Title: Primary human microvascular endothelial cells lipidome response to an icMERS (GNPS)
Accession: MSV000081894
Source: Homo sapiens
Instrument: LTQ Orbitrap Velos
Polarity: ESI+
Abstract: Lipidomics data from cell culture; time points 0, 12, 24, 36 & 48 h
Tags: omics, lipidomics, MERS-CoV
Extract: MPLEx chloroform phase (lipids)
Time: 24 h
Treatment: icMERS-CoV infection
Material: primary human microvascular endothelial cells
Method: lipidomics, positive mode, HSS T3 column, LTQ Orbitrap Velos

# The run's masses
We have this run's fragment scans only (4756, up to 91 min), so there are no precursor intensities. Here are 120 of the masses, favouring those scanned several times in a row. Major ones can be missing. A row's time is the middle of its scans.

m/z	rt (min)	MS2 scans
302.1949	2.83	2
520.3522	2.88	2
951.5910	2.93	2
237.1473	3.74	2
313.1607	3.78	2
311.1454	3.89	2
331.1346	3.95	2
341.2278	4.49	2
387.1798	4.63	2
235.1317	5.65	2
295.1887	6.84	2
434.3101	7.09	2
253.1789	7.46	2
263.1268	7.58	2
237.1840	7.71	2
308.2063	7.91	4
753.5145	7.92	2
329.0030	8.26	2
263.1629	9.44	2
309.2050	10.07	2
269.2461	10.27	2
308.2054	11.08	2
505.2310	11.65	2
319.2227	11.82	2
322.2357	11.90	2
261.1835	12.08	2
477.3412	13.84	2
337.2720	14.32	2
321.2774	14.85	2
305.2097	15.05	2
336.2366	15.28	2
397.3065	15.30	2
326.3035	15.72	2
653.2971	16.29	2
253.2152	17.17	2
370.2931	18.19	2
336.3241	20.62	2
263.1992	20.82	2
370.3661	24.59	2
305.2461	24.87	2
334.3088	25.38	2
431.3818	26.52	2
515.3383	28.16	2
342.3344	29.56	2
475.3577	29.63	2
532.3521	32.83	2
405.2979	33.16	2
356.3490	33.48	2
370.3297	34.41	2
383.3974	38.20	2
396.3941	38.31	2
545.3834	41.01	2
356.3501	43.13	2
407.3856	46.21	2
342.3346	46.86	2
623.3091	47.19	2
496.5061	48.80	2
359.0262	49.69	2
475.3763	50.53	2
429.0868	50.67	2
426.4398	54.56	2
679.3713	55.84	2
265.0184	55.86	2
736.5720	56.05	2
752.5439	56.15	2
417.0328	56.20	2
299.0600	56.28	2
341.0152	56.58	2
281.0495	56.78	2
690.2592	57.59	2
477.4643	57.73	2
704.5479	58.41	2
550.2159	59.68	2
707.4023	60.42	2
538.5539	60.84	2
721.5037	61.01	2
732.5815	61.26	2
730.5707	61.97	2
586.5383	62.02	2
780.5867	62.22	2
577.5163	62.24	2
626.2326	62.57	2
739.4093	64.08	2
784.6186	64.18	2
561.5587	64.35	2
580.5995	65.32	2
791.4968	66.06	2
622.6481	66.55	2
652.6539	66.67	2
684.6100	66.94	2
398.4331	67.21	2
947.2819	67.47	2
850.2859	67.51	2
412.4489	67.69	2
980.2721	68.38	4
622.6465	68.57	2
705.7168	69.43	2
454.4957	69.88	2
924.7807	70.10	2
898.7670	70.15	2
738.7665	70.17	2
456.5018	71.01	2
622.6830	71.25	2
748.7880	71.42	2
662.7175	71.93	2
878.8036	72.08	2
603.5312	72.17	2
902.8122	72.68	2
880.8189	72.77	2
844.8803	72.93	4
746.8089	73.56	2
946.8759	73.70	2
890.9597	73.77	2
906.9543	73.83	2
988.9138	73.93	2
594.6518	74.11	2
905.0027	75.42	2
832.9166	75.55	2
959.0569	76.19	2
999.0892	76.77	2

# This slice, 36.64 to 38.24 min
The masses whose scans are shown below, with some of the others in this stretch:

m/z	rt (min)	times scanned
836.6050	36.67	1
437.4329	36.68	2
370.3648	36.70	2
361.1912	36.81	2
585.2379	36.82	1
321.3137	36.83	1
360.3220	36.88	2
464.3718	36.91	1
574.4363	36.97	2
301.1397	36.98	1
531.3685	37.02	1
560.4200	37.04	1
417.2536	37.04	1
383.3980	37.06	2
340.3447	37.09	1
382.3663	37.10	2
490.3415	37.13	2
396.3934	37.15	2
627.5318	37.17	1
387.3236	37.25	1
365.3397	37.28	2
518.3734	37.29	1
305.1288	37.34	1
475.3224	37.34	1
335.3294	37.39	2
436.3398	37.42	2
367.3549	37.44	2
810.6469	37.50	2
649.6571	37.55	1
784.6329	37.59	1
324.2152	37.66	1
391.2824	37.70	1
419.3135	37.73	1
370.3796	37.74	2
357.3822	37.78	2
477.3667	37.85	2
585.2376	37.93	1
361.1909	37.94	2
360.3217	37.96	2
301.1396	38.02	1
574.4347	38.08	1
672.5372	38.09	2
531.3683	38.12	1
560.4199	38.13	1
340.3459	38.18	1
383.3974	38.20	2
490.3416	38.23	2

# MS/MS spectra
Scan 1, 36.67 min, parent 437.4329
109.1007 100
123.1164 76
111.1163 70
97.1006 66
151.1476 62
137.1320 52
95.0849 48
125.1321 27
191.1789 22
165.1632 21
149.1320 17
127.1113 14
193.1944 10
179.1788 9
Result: Likely formula C29H56O2 ([M+H]+, ion C29H57O2+).
Annotated peaks: 193.1944 C14H25+; 191.1789 C14H23+; 179.1788 C13H23+; 165.1632 C12H21+; 151.1476 C11H19+; 149.1320 C11H17+; 137.1320 C10H17+; 127.1113 C8H15O+; 125.1321 C9H17+; 123.1164 C9H15+; 111.1163 C8H15+; 109.1007 C8H13+; 97.1006 C7H13+; 95.0849 C7H11+

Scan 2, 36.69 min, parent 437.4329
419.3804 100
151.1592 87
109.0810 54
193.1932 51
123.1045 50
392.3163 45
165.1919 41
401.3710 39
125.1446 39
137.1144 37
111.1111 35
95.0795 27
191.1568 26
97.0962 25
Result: Composition C29H57O2+; not identified further. A better scan would help confirm this. Some main peaks are unassigned, so the spectrum may be mixed.

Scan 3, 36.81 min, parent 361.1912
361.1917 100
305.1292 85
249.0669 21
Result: Tentative composition C21H30O3P+.
Structure candidates for C21H29O3P [M+H]+, most likely first: CC(C)(C)c1ccc(OP(C)(=O)Oc2ccc(C(C)(C)C)cc2)cc1: 0.10; CC(C)(C)c1ccccc1OP(C)(=O)Oc1ccccc1C(C)(C)C (in silico): 0.03; something else: 0.87
Annotated peaks: 361.1917 C21H30O3P+ (precursor); 305.1292 C17H22O3P+ loss of C4H8; 249.0669 C13H14O3P+

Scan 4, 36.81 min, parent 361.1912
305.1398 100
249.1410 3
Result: Tentative composition C21H30O3P+. A better scan would help confirm this.

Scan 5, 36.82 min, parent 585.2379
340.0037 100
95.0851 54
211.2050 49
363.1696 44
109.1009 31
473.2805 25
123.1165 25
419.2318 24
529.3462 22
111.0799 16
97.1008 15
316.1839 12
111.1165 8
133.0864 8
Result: Small ions: 123.1165 C9H15+, 111.1165 C8H15+, 111.0799 C7H11O+, 109.1009 C8H13+, 97.1008 C7H13+, 95.0851 C7H11+. No confident formula. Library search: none.

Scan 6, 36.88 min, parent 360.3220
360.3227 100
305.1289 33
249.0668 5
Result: Composition C22H43NNaO+; not identified further. This ion alone may not settle the call.

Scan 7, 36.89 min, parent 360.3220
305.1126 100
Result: Composition C22H43NNaO+; not identified further. This ion alone may not settle the call. Some main peaks are unassigned, so the spectrum may be mixed.

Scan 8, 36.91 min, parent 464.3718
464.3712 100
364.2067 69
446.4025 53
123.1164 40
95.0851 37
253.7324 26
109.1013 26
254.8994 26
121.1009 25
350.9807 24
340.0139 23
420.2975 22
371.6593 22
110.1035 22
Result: Tentative composition C28H50NO4+. A better scan would help confirm this.

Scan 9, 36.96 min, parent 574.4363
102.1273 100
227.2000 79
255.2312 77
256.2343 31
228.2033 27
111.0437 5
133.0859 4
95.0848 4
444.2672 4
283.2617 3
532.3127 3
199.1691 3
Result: Small ions: 111.0437 C6H7O2+, 102.1273 C6H16N+. No confident formula. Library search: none.

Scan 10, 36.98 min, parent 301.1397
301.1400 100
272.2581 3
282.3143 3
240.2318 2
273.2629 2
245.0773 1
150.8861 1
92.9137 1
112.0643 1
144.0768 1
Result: Tentative composition C16H22NaO4+.

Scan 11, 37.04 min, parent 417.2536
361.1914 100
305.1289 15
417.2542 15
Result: Likely formula C25H37O3P ([M+H]+, ion C25H38O3P+). Class: Benzene and substituted derivatives.
Structure candidates for C25H37O3P [M+H]+, most likely first: CC(C)(C)c1ccc(OP(C)(=O)Oc2ccc(C(C)(C)C)cc2C(C)(C)C)cc1 (in silico): 0.08; Cc1ccc(OP(O)Oc2ccc(C(C)(C)C)cc2C(C)(C)C)c(C(C)(C)C)c1: 0.05; Cc1cc(C(C)(C)C)ccc1OP(O)Oc1ccc(C(C)(C)C)cc1C(C)(C)C: 0.04; something else: 0.83
Annotated peaks: 417.2542 C25H38O3P+ (precursor); 361.1914 C21H30O3P+ loss of C4H8; 305.1289 C17H22O3P+

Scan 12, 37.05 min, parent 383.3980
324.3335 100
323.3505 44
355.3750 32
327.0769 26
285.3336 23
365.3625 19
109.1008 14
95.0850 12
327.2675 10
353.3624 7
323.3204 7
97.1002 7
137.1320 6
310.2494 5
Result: Small ions: 137.1320 C10H17+, 109.1008 C8H13+, 95.0850 C7H11+. No confident formula. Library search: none.

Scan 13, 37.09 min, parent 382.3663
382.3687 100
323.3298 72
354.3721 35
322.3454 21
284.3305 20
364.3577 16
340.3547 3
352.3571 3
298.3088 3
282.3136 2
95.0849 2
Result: Likely formula C24H47NO2 ([M+H]+, ion C24H48NO2+).
Annotated peaks: 382.3687 C24H48NO2+ (precursor); 354.3721 C23H48NO+ loss of CO; 352.3571 C23H46NO+ loss of CH2O; 323.3298 C22H43O+ loss of C2H5NO; 322.3454 C22H44N+ loss of C2H4O2; 284.3305 C19H42N+ loss of C5H6O2

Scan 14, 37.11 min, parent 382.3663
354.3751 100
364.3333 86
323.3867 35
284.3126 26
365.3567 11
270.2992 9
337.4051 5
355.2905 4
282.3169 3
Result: Tentative composition C24H48NO2+.

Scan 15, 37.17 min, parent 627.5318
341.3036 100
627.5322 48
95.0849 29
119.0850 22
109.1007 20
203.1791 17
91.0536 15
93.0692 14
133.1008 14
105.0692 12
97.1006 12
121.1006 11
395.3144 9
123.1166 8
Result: Likely formula C41H72O5 ([M+H-H2O]+, ion C41H71O4+). Class: Glycerolipids.
Annotated peaks: 627.5322 C41H71O4+ (precursor); 395.3144 C24H43O4+; 341.3036 C21H41O3+; 203.1791 C15H23+; 133.1008 C10H13+; 123.1166 C9H15+; 121.1006 C9H13+; 119.0850 C9H11+; 109.1007 C8H13+; 105.0692 C8H9+; 97.1006 C7H13+; 95.0849 C7H11+; 93.0692 C7H9+; 91.0536 C7H7+

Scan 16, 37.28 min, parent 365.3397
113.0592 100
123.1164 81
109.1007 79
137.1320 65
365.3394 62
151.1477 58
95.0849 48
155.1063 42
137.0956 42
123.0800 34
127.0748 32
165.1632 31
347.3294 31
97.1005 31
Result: Composition C24H45O2+; not identified further.
Annotated peaks: 365.3394 C24H45O2+ (precursor); 347.3294 C24H43O+ loss of H2O; 165.1632 C12H21+; 155.1063 C9H15O2+; 151.1477 C11H19+; 137.1320 C10H17+; 137.0956 C9H13O+; 127.0748 C7H11O2+; 123.1164 C9H15+; 123.0800 C8H11O+; 113.0592 C6H9O2+; 109.1007 C8H13+; 97.1005 C7H13+; 95.0849 C7H11+

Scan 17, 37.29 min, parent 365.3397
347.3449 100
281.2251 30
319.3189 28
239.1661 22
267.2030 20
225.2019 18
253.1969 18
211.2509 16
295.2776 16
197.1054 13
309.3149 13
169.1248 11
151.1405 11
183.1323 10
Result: Composition C24H45O2+; not identified further. A better scan would help confirm this. Some main peaks are unassigned, so the spectrum may be mixed.

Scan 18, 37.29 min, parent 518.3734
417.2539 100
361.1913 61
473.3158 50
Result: Precursor loses C2H7N to 473.3158. Candidate ion formulas, none certain: C31H53NO3P+ 0.27. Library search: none.

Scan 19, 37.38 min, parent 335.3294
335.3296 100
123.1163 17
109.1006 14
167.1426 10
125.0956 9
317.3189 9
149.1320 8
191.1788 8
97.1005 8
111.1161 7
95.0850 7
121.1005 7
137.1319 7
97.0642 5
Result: Composition C23H43O+; not identified further.
Annotated peaks: 335.3296 C23H43O+ (precursor); 317.3189 C23H41+ loss of H2O; 191.1788 C14H23+; 167.1426 C11H19O+; 149.1320 C11H17+; 137.1319 C10H17+; 125.0956 C8H13O+; 123.1163 C9H15+; 121.1005 C9H13+; 111.1161 C8H15+; 109.1006 C8H13+; 97.1005 C7H13+; 97.0642 C6H9O+; 95.0850 C7H11+

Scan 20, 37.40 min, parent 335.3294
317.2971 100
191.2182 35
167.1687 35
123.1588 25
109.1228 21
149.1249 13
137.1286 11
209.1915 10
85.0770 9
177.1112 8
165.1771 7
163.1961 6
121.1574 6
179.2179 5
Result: Composition C23H43O+; not identified further. A better scan would help confirm this. Some main peaks are unassigned, so the spectrum may be mixed.

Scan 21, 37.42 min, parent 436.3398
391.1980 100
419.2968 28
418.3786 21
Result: Tentative composition C26H46NO4+. A better scan would help confirm this. Some main peaks are unassigned, so the spectrum may be mixed.

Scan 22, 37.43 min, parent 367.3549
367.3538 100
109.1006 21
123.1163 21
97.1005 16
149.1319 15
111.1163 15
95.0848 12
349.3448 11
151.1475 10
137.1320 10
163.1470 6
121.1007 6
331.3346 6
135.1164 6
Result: Tentative composition C24H47O2+. A better scan would help confirm this.
Annotated peaks: 367.3538 C24H47O2+ (precursor); 349.3448 C24H45O+ loss of H2O; 331.3346 C24H43+ loss of 2 H2O; 163.1470 C12H19+; 151.1475 C11H19+; 149.1319 C11H17+; 137.1320 C10H17+; 135.1164 C10H15+; 123.1163 C9H15+; 121.1007 C9H13+; 111.1163 C8H15+; 109.1006 C8H13+; 97.1005 C7H13+; 95.0848 C7H11+

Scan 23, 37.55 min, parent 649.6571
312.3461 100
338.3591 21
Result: Composition C42H85N2O2+; not identified further. A better scan would help confirm this. Some main peaks are unassigned, so the spectrum may be mixed.

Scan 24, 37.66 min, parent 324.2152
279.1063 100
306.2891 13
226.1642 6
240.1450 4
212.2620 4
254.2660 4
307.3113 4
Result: Tentative composition C18H30NO4+.

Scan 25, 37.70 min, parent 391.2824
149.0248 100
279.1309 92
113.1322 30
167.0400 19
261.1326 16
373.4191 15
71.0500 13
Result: Likely formula C24H38O4 ([M+H]+, ion C24H39O4+). Some main peaks are unassigned, so the spectrum may be mixed.

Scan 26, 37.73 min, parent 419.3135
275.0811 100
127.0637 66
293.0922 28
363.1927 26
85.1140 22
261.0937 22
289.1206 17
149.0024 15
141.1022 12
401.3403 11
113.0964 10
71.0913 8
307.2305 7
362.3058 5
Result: Tentative composition C26H43O4+. Some main peaks are unassigned, so the spectrum may be mixed.

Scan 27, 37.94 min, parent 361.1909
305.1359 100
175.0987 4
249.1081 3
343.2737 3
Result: Tentative composition C21H30O3P+. A better scan would help confirm this.

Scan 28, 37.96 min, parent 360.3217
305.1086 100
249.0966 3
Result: Composition C22H43NNaO+; not identified further. This ion alone may not settle the call. Some main peaks are unassigned, so the spectrum may be mixed.

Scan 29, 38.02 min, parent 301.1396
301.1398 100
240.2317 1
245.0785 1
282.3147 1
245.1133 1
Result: Likely formula C16H22O4 ([M+Na]+, ion C16H22NaO4+).

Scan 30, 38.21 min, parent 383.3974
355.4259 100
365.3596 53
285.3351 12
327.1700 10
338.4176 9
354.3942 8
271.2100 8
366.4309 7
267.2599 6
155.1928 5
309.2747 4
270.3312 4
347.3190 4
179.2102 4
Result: Composition C24H51N2O+; not identified further. A better scan would help confirm this. Some main peaks are unassigned, so the spectrum may be mixed.

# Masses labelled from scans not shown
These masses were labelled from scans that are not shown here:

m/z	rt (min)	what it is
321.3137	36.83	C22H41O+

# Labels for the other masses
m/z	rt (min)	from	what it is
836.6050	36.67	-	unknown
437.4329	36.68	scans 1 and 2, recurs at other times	probably C29H56O2 [M+H]+ (perhaps background, or a peak's tail)
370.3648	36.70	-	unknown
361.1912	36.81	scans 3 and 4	tentatively C21H30O3P+
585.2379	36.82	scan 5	unknown
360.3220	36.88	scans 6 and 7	probably C22H43NNaO+
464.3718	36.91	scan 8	tentatively C28H50NO4+
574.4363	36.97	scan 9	unknown
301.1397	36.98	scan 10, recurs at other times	tentatively C16H22NaO4+ (perhaps background, or a peak's tail)
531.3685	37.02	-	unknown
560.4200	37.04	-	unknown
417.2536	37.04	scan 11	probably C25H37O3P [M+H]+
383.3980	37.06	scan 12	unknown
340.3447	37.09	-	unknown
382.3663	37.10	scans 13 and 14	probably C24H47NO2 [M+H]+
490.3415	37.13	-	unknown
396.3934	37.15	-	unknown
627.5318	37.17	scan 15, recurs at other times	probably C41H72O5 [M+H-H2O]+ (perhaps background, or a peak's tail)
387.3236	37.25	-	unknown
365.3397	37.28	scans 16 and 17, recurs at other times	C24H45O2+ (perhaps background, or a peak's tail)
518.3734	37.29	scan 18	unknown
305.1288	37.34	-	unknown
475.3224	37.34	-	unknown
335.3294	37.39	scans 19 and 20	C23H43O+
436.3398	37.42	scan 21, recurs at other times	tentatively C26H46NO4+ (the spectrum may be mixed) (perhaps background, or a peak's tail)
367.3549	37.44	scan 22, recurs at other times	tentatively C24H47O2+ (perhaps background, or a peak's tail)
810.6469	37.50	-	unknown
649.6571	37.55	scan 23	probably C42H85N2O2+ (the spectrum may be mixed)
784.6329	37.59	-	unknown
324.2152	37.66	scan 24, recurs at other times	tentatively C18H30NO4+ (perhaps background, or a peak's tail)
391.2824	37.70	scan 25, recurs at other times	probably C24H38O4 [M+H]+ (the spectrum may be mixed) (perhaps background, or a peak's tail)
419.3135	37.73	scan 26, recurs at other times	tentatively C26H43O4+ (the spectrum may be mixed) (perhaps background, or a peak's tail)
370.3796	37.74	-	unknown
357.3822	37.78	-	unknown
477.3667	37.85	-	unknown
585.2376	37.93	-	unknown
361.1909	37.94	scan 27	tentatively C21H30O3P+
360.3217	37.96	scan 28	probably C22H43NNaO+ (the spectrum may be mixed)
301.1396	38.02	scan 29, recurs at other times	probably C16H22O4 [M+Na]+ (perhaps background, or a peak's tail)
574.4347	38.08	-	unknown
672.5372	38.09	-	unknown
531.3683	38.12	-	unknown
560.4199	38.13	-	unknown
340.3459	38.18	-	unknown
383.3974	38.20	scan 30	probably C24H51N2O+ (the spectrum may be mixed)
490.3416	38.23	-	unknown